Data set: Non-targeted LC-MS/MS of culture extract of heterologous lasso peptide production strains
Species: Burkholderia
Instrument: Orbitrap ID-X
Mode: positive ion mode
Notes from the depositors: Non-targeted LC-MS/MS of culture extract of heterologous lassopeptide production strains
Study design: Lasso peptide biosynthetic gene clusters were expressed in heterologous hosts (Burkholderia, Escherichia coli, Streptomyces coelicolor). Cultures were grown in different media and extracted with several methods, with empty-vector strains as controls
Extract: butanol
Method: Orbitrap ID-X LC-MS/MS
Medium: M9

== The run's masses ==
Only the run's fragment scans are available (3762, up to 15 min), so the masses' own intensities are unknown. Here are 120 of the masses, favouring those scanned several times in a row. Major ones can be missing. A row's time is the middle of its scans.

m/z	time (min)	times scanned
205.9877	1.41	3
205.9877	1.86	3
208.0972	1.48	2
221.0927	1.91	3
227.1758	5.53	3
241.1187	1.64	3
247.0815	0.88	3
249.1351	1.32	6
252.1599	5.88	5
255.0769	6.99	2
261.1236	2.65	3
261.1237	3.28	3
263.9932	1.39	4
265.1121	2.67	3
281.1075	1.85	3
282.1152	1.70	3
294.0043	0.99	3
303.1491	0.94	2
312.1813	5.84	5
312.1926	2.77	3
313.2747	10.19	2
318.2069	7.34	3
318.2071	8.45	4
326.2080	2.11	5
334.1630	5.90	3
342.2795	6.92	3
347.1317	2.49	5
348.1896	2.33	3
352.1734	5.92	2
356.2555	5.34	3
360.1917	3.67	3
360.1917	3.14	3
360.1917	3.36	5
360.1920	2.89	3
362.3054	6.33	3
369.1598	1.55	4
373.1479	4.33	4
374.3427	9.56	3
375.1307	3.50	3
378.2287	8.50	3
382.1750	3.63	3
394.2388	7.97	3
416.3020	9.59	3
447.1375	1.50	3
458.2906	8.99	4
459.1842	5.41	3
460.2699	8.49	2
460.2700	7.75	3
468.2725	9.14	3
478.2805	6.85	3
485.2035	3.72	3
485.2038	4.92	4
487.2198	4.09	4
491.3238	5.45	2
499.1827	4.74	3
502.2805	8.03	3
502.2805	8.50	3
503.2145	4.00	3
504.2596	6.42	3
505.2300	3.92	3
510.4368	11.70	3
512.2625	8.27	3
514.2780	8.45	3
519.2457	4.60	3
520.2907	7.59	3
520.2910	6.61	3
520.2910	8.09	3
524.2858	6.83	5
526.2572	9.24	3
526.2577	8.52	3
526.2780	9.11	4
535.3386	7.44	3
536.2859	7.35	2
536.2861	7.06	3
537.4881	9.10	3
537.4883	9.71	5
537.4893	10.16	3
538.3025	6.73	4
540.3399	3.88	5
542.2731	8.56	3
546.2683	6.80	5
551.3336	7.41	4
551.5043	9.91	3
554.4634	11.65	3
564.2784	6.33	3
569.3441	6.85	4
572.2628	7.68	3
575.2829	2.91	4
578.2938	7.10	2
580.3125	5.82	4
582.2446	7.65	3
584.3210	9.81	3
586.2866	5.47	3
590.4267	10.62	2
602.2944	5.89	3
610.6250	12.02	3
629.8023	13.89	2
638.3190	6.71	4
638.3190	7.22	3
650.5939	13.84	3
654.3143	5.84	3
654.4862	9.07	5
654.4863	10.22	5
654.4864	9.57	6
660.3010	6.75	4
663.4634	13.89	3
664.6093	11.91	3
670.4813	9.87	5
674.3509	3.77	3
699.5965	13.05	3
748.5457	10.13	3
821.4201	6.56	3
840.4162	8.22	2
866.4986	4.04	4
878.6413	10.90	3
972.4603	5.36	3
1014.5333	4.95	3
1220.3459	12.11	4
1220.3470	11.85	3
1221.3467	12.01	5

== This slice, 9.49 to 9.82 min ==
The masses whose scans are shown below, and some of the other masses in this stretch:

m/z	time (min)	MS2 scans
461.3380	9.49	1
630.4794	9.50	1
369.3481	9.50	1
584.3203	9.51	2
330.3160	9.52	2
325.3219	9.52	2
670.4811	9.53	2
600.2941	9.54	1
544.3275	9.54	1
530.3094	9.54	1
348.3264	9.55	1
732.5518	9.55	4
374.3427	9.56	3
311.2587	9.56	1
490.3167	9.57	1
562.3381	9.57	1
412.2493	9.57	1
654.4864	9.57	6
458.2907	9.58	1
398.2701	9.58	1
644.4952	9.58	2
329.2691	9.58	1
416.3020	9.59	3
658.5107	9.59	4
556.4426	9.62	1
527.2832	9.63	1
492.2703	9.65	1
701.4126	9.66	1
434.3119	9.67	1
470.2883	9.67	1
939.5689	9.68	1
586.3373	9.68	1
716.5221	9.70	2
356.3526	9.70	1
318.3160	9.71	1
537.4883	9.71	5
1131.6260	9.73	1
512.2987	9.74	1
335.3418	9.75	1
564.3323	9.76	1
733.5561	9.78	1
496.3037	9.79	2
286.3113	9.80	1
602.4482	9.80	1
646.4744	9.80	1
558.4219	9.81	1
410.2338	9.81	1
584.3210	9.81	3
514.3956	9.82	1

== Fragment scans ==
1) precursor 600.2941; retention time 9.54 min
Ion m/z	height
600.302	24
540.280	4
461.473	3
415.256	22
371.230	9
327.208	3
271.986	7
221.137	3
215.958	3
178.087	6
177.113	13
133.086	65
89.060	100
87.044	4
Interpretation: Composition C31H47KNO8+; not identified further. Another ion of the same compound would help confirm this.
Peaks: 87.044 C4H7O2+; 178.087 C10H12NO2+; 415.256 C21H37NO7+•

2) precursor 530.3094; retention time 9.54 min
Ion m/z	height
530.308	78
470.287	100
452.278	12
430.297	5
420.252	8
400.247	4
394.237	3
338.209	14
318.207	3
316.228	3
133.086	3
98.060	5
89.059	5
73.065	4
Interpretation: Likely formula C28H45NO7 ([M+Na]+, ion C28H45NNaO7+).
Peaks: 73.065 C4H9O+; 98.060 C5H8NO+; 338.209 C20H29NNaO2+; 430.297 C26H40NO4+; 470.287 C26H41NNaO5+; 530.308 C28H45NNaO7+ precursor

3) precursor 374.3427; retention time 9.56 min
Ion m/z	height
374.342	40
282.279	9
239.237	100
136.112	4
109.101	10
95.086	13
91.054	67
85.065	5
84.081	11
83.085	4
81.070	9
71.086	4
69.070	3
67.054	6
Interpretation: Likely formula C25H44NO ([M]+, ion C25H44NO+). Class: Benzene and substituted derivatives.
Ranked candidates for C25H44NO [M]+: CCCCCCCCCCCC(=O)CCCC[N+](C)(C)Cc1ccccc1 (in silico) (0.15); CCCCCCCCCCCCC(=O)CCC[N+](C)(C)Cc1ccccc1 (in silico) (0.06); none of these (0.79)
Peaks: 67.054 C5H7+; 81.070 C6H9+; 83.085 C6H11+; 84.081 C5H10N+; 85.065 C5H9O+; 91.054 C7H7+; 95.086 C7H11+; 109.101 C8H13+; 136.112 C9H14N+; 239.237 C16H31O+; 282.279 C18H36NO+; 374.342 C25H44NO+ precursor

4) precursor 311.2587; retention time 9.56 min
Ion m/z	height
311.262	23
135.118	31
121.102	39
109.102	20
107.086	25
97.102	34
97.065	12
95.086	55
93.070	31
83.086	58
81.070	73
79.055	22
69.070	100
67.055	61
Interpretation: Composition C19H35O3+; not identified further.
Peaks: 67.055 C5H7+; 69.070 C5H9+; 79.055 C6H7+; 81.070 C6H9+; 83.086 C6H11+; 93.070 C7H9+; 95.086 C7H11+; 97.065 C6H9O+; 97.102 C7H13+; 107.086 C8H11+; 109.102 C8H13+; 121.102 C9H13+; 311.262 C19H35O3+ precursor

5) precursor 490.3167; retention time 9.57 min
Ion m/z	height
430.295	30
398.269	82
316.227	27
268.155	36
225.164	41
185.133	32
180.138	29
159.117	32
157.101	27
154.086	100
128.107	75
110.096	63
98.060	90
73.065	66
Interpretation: Composition C28H44NO6+; not identified further.
Peaks: 73.065 C4H9O+; 98.060 C5H8NO+; 110.096 C7H12N+; 128.107 C7H14NO+; 154.086 C8H12NO2+; 157.101 C12H13+; 159.117 C12H15+; 180.138 C11H18NO+; 185.133 C14H17+; 225.164 C17H21+; 268.155 C14H22NO4+; 316.227 C20H30NO2+; 398.269 C25H36NO3+; 430.295 C26H40NO4+

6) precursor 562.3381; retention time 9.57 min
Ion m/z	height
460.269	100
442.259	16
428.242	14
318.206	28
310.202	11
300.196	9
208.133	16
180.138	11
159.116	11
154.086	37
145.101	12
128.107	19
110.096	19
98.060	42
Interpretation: [M+H]+ of C31H47NO8; a weak lead is CCCC(=O)OC(C)C=CC(=O)NC1CC(C)C(CC=C(C)C=CC2CC3(CO3)CC(CC(=O)OC)O2)OC1C or something close to it.
Peaks: 98.060 C5H8NO+; 110.096 C7H12N+; 128.107 C7H14NO+; 145.101 C11H13+; 154.086 C8H12NO2+; 159.116 C12H15+; 180.138 C11H18NO+; 208.133 C12H18NO2+; 300.196 C19H26NO2+; 310.202 C17H28NO4+; 318.206 C19H28NO3+; 428.242 C25H34NO5+; 442.259 C26H36NO5+; 460.269 C26H38NO6+

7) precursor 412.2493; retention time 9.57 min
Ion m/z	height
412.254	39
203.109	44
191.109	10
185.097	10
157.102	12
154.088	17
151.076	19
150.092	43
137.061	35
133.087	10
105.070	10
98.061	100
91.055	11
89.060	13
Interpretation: Tentative composition C25H34NO4+. May be an in-source fragment.

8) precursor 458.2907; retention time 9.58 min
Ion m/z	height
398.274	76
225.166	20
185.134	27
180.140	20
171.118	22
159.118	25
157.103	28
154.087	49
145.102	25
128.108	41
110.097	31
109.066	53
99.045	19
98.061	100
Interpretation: By mass alone: 99.045 C5H7O2+, 98.061 C5H8NO+.

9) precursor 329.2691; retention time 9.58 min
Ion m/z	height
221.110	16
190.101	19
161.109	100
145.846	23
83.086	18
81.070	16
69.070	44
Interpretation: Tentative composition C19H37O4+. Another ion of the same compound would help confirm this.

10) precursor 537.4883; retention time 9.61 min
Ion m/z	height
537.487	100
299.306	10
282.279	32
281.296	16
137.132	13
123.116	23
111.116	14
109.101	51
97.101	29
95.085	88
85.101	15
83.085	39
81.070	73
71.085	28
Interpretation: Ranked ion formulas (unconfirmed): C34H65O4+, score 0.90. If right, neutral C34H64O4, [M+H]+. Assuming C34H65O4+: assigned ions: 137.132 C10H17+, 123.116 C9H15+, 111.116 C8H15+, 109.101 C8H13+, 97.101 C7H13+, 95.085 C7H11+, 85.101 C6H13+, 83.085 C6H11+, 81.070 C6H9+, 71.085 C5H11+.

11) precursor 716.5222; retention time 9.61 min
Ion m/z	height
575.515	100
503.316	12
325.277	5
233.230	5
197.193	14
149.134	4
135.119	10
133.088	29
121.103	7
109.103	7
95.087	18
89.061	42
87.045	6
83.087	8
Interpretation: Likely formula C39H74NO8P ([M+H]+, ion C39H75NO8P+). Class: Glycerophospholipids.
Peaks: 575.515 C34H72O4P+

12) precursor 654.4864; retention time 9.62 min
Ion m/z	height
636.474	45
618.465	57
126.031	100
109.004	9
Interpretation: Likely formula C37H68NO6P ([M+H]+, ion C37H69NO6P+). Class: Prenol lipids.
Ranked candidates for C37H68NO6P [M+H]+: CC(CCC(O)C(O)C(O)COP(=O)(O)CCN)C1CCC2(C)C1CCC1(C)C2CCC2C3(C)CCCC(C)(C)C3CCC21C (in silico) (0.14); none of these (0.86)
Peaks: 109.004 C2H6O3P+; 126.031 C2H9NO3P+; 618.465 C37H65NO4P+; 636.474 C37H67NO5P+

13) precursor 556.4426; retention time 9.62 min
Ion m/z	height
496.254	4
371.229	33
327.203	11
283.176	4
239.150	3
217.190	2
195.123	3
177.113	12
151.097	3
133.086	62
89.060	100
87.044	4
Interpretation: [M+NH4]+ of C28H58O9; probably Octaethylene glycol monododecyl ether, CCCCCCCCCCCCOCCOCCOCCOCCOCCOCCOCCOCCO or a near isomer. Class: Organooxygen compounds.
Peaks: 89.060 C4H9O2+; 133.086 C6H13O3+; 177.113 C8H17O4+

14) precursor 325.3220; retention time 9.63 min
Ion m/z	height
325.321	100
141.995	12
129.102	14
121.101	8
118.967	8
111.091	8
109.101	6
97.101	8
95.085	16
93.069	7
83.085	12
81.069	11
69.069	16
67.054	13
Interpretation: Composition C20H41N2O+; not identified further.
Peaks: 67.054 C5H7+; 69.069 C5H9+; 81.069 C6H9+; 83.085 C6H11+; 93.069 C7H9+; 95.085 C7H11+; 97.101 C7H13+; 109.101 C8H13+; 111.091 C6H11N2+; 121.101 C9H13+; 129.102 C6H13N2O+; 325.321 C20H41N2O+ precursor

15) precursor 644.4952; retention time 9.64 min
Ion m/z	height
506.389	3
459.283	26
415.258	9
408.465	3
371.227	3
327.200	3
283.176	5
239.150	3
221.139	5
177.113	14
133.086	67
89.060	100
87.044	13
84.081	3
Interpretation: Likely formula C32H66O11 ([M+NH4]+, ion C32H70NO11+).
Ranked candidates for C32H66O11 [M+NH4]+: CCCCCCCCCCCCOCCOCCOCCOCCOCCOCCOCCOCCOCCOCCO (0.37); CC(C)CC(C)CC(CC(C)C)OCCOCCOCCOCCOCCOCCOCCOCCOCCOCCO (0.06); CCCCCCCCCCC(C)OCCOCCOCCOCCOCCOCCOCCOCCOCCOCCO (in silico) (0.04); none of these (0.53)
Peaks: 87.044 C4H7O2+; 89.060 C4H9O2+; 133.086 C6H13O3+; 177.113 C8H17O4+; 221.139 C10H21O5+; 283.176 C12H27O7+

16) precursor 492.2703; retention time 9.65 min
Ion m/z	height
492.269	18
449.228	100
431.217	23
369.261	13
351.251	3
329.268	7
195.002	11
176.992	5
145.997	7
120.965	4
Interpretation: Tentatively the lipid LPE 16:0;O (C21H44NO8P, [M+Na]+).
Peaks: 145.997 C2H6NNaO3P+; 176.992 C3H7NaO5P+; 195.002 C3H9NaO6P+; 329.268 C19H37O4+; 369.261 C19H38NaO5+; 431.217 C19H37NaO7P+; 449.228 C19H39NaO8P+; 492.269 C21H44NNaO8P+ precursor

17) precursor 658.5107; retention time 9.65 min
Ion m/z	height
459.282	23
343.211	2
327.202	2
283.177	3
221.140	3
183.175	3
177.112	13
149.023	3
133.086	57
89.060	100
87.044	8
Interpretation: Likely formula C33H68O11 ([M+NH4]+, ion C33H72NO11+). Class: Organooxygen compounds.
Ranked candidates for C33H68O11 [M+NH4]+: C13-Alcohol-10-ethoxylate, CCCCCCCCCCCCCOCCOCCOCCOCCOCCOCCOCCOCCOCCOCCO (0.23); CCCCCCCCCCCC(C)OCCOCCOCCOCCOCCOCCOCCOCCOCCOCCO (0.20); CC(C)CCCCCCCCCCOCCOCCOCCOCCOCCOCCOCCOCCOCCOCCO (0.05); none of these (0.52)
Peaks: 87.044 C4H7O2+; 89.060 C4H9O2+; 133.086 C6H13O3+; 177.112 C8H17O4+

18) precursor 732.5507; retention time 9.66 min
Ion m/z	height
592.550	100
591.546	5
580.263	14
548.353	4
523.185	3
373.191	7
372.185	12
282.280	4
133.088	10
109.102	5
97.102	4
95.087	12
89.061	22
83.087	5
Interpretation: Tentative composition C36H78NO13+. A better scan would help confirm this.

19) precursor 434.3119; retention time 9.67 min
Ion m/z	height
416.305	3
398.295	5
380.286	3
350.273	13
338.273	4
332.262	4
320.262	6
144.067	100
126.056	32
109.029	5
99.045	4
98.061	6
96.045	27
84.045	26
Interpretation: Composition C22H44NO7+; not identified further. Another ion of the same compound would help confirm this.

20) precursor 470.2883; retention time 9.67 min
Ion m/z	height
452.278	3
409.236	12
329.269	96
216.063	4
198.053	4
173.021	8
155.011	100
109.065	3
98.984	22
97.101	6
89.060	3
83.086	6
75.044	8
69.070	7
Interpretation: Appears at about the same time as scan 16, and together they fit one molecule, C21H44NO8P, as [M+Na]+ there and [M+H]+ here. The ion is then C21H45NO8P+.
Peaks: 69.070 C5H9+; 75.044 C3H7O2+; 83.086 C6H11+; 97.101 C7H13+; 98.984 H4O4P+; 155.011 C3H8O5P+; 173.021 C3H10O6P+; 216.063 C5H15NO6P+; 329.269 C19H37O4+; 409.236 C19H38O7P+

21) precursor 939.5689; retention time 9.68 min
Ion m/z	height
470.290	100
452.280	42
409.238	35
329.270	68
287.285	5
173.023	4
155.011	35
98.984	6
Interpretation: Elutes with scan 16, and the two masses fit one molecule, C21H44NO8P, as [M+Na]+ there and [2M+H]+ here. The ion is then C42H89N2O16P2+.
Peaks: 98.984 H4O4P+; 155.011 C3H8O5P+; 329.270 C22H35NO+•; 452.280 C28H38NO4+; 470.290 C28H40NO5+

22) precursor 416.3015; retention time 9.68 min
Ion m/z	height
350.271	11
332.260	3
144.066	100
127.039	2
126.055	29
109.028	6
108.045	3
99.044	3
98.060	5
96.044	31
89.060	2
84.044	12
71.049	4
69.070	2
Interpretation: Tentative composition C22H42NO6+.
Peaks: 84.044 C4H6NO+; 96.044 C5H6NO+; 98.060 C5H8NO+; 109.028 C6H5O2+; 126.055 C6H8NO2+; 144.066 C6H10NO3+

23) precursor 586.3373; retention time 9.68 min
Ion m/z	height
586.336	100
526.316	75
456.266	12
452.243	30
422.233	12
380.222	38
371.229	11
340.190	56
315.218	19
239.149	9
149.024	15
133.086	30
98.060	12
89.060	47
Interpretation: Likely formula C31H49NO8 ([M+Na]+, ion C31H49NNaO8+). Class: Organooxygen compounds.
Peaks: 98.060 C5H8NO+; 149.024 C8H5O3+; 239.149 C10H23O6+; 315.218 C20H29NO2+•; 340.190 C21H26NO3+; 586.336 C31H49NNaO8+ precursor

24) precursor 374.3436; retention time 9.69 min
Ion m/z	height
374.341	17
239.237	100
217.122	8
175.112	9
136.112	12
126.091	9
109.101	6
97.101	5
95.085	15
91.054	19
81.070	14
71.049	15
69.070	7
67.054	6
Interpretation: Likely formula C25H44NO ([M]+, ion C25H44NO+).
Ranked candidates for C25H44NO [M]+: CCCCCCCCCCCC(=O)CCCC[N+](C)(C)Cc1ccccc1 (in silico) (0.15); CCCCCCCCCCCCC(=O)CCC[N+](C)(C)Cc1ccccc1 (in silico) (0.06); none of these (0.79)
Peaks: 67.054 C5H7+; 69.070 C5H9+; 71.049 C4H7O+; 81.070 C6H9+; 91.054 C7H7+; 95.085 C7H11+; 97.101 C7H13+; 109.101 C8H13+; 126.091 C7H12NO+; 136.112 C9H14N+; 175.112 C12H15O+; 239.237 C16H31O+; 374.341 C25H44NO+ precursor

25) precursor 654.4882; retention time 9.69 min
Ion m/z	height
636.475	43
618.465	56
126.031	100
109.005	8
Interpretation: Likely formula C37H68NO6P ([M+H]+, ion C37H69NO6P+). Class: Prenol lipids.
Ranked candidates for C37H68NO6P [M+H]+: CC(CCC(O)C(O)C(O)COP(=O)(O)CCN)C1CCC2(C)C1CCC1(C)C2CCC2C3(C)CCCC(C)(C)C3CCC21C (in silico) (0.14); none of these (0.86)
Peaks: 109.005 C2H6O3P+; 126.031 C2H9NO3P+; 618.465 C37H65NO4P+; 636.475 C37H67NO5P+

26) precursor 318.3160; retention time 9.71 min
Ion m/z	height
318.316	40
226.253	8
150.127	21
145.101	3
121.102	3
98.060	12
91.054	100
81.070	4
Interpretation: Composition C22H40N+; not identified further. Class: Benzene and substituted derivatives.
Ranked candidates for C22H40N [M]+: Benzalkonium, CCCCCCCCCCCCC[N+](C)(C)Cc1ccccc1 (0.20); CCCCCCCCCCC(C)[N+](C)(CC)Cc1ccccc1 (in silico) (0.06); none of these (0.74)
Peaks: 81.070 C6H9+; 91.054 C7H7+; 150.127 C10H16N+; 226.253 C15H32N+; 318.316 C22H40N+ precursor

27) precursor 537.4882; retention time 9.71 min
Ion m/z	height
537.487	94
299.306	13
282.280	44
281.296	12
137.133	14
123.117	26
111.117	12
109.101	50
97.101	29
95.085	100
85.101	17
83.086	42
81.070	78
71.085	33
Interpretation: Ranked ion formulas (unconfirmed): C34H65O4+, score 0.74. If right, neutral C34H64O4, [M+H]+. Assuming C34H65O4+: fragments: 137.133 C10H17+, 123.117 C9H15+, 111.117 C8H15+, 109.101 C8H13+, 97.101 C7H13+, 95.085 C7H11+, 85.101 C6H13+, 83.086 C6H11+, 81.070 C6H9+, 71.085 C5H11+.

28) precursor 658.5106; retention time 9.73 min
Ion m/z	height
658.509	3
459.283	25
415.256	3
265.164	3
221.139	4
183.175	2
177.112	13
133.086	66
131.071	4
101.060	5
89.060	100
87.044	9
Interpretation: Likely formula C33H68O11 ([M+NH4]+, ion C33H72NO11+). Class: Organooxygen compounds.
Ranked candidates for C33H68O11 [M+NH4]+: C13-Alcohol-10-ethoxylate, CCCCCCCCCCCCCOCCOCCOCCOCCOCCOCCOCCOCCOCCOCCO (0.23); CCCCCCCCCCCC(C)OCCOCCOCCOCCOCCOCCOCCOCCOCCOCCO (0.20); CC(C)CCCCCCCCCCOCCOCCOCCOCCOCCOCCOCCOCCOCCOCCO (0.05); none of these (0.52)
Peaks: 87.044 C4H7O2+; 89.060 C4H9O2+; 101.060 C5H9O2+; 133.086 C6H13O3+; 177.112 C8H17O4+; 658.509 C33H72NO11+ precursor

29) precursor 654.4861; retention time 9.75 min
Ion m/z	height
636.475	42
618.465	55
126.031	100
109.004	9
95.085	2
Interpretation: Likely formula C37H68NO6P ([M+H]+, ion C37H69NO6P+).
Ranked candidates for C37H68NO6P [M+H]+: CC(CCC(O)C(O)C(O)COP(=O)(O)CCN)C1CCC2(C)C1CCC1(C)C2CCC2C3(C)CCCC(C)(C)C3CCC21C (in silico) (0.14); none of these (0.86)
Peaks: 109.004 C2H6O3P+; 126.031 C2H9NO3P+; 618.465 C37H65NO4P+; 636.475 C37H67NO5P+

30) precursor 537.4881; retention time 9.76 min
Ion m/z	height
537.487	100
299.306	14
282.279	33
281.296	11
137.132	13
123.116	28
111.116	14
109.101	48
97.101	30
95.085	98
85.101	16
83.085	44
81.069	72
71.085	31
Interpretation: Ranked ion formulas (unconfirmed): C34H65O4+, score 0.84. If right, neutral C34H64O4, [M+H]+. Assuming C34H65O4+: fragments: 137.132 C10H17+, 123.116 C9H15+, 111.116 C8H15+, 109.101 C8H13+, 97.101 C7H13+, 95.085 C7H11+, 85.101 C6H13+, 83.085 C6H11+, 81.069 C6H9+, 71.085 C5H11+.

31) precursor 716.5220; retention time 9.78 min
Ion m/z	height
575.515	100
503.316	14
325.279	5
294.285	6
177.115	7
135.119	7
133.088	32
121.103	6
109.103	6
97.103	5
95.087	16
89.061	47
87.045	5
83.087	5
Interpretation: Likely formula C39H74NO8P ([M+H]+, ion C39H75NO8P+).
Peaks: 575.515 C34H72O4P+

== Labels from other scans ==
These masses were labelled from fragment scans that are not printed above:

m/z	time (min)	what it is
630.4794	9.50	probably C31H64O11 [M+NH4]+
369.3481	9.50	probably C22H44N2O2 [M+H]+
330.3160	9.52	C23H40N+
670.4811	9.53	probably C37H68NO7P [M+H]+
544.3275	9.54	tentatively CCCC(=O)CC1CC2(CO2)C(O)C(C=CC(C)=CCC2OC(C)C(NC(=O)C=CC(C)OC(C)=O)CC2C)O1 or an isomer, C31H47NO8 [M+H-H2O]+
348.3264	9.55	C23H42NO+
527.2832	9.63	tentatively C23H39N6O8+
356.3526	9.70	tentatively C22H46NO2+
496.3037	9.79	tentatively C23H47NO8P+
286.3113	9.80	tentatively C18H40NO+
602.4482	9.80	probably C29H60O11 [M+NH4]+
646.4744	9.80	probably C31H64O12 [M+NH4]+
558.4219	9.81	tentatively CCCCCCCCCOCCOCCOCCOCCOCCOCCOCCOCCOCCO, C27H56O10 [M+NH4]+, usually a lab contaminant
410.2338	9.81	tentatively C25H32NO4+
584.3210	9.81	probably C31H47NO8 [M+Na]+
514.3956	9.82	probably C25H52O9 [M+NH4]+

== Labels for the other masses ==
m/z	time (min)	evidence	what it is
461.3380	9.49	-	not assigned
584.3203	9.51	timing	probably [M+Na]+ of the molecule that gives 562.3381 (C31H47NO8)
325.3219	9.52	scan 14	C20H41N2O+
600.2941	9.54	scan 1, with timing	probably [M+K]+ of the molecule that gives 562.3381 (C31H47NO8)
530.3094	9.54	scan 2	probably C28H45NO7 [M+Na]+
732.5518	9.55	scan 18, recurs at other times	tentatively C36H78NO13+ (perhaps background, or a peak's tail)
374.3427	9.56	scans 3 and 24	probably C25H44NO [M]+
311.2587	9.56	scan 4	C19H35O3+
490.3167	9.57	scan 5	C28H44NO6+
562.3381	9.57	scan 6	tentatively CCCC(=O)OC(C)C=CC(=O)NC1CC(C)C(CC=C(C)C=CC2CC3(CO3)CC(CC(=O)OC)O2)OC1C or an isomer, C31H47NO8 [M+H]+
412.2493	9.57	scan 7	tentatively C25H34NO4+
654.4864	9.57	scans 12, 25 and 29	probably C37H68NO6P [M+H]+
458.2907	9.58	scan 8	not assigned
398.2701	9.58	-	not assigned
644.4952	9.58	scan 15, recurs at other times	probably C32H66O11 [M+NH4]+ (perhaps background, or a peak's tail)
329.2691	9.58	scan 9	tentatively C19H37O4+
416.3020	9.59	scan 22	tentatively C22H42NO6+
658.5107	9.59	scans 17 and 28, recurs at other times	probably C33H68O11 [M+NH4]+ (perhaps background, or a peak's tail)
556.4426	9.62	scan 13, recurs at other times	likely Octaethylene glycol monododecyl ether or an isomer, C28H58O9 [M+NH4]+, usually a lab contaminant (perhaps background, or a peak's tail)
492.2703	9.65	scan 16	tentatively LPE 16:0;O, C21H44NO8P [M+Na]+
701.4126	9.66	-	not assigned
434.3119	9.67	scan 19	probably C22H44NO7+
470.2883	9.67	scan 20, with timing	probably [M+H]+ of the molecule that gives 492.2703 (tentatively LPE 16:0;O)
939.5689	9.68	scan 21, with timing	probably [2M+H]+ of the molecule that gives 492.2703 (tentatively LPE 16:0;O)
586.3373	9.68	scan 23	probably C31H49NO8 [M+Na]+
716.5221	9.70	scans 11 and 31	probably C39H74NO8P [M+H]+
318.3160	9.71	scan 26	C22H40N+
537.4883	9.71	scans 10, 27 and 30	not assigned
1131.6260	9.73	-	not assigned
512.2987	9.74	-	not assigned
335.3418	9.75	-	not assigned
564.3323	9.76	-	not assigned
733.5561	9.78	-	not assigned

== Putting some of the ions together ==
- At 9.57 min, 3 masses probably come from one molecule, tentatively CCCC(=O)OC(C)C=CC(=O)NC1CC(C)C(CC=C(C)C=CC2CC3(CO3)CC(CC(=O)OC)O2)OC1C or an isomer (C31H47NO8): 562.3381 [M+H]+, 584.3203 [M+Na]+ and 600.2941 [M+K]+.
- At 9.65 min, 3 masses probably come from one molecule, tentatively LPE 16:0;O (C21H44NO8P): 492.2703 [M+Na]+, 470.2883 [M+H]+ and 939.5689 [2M+H]+.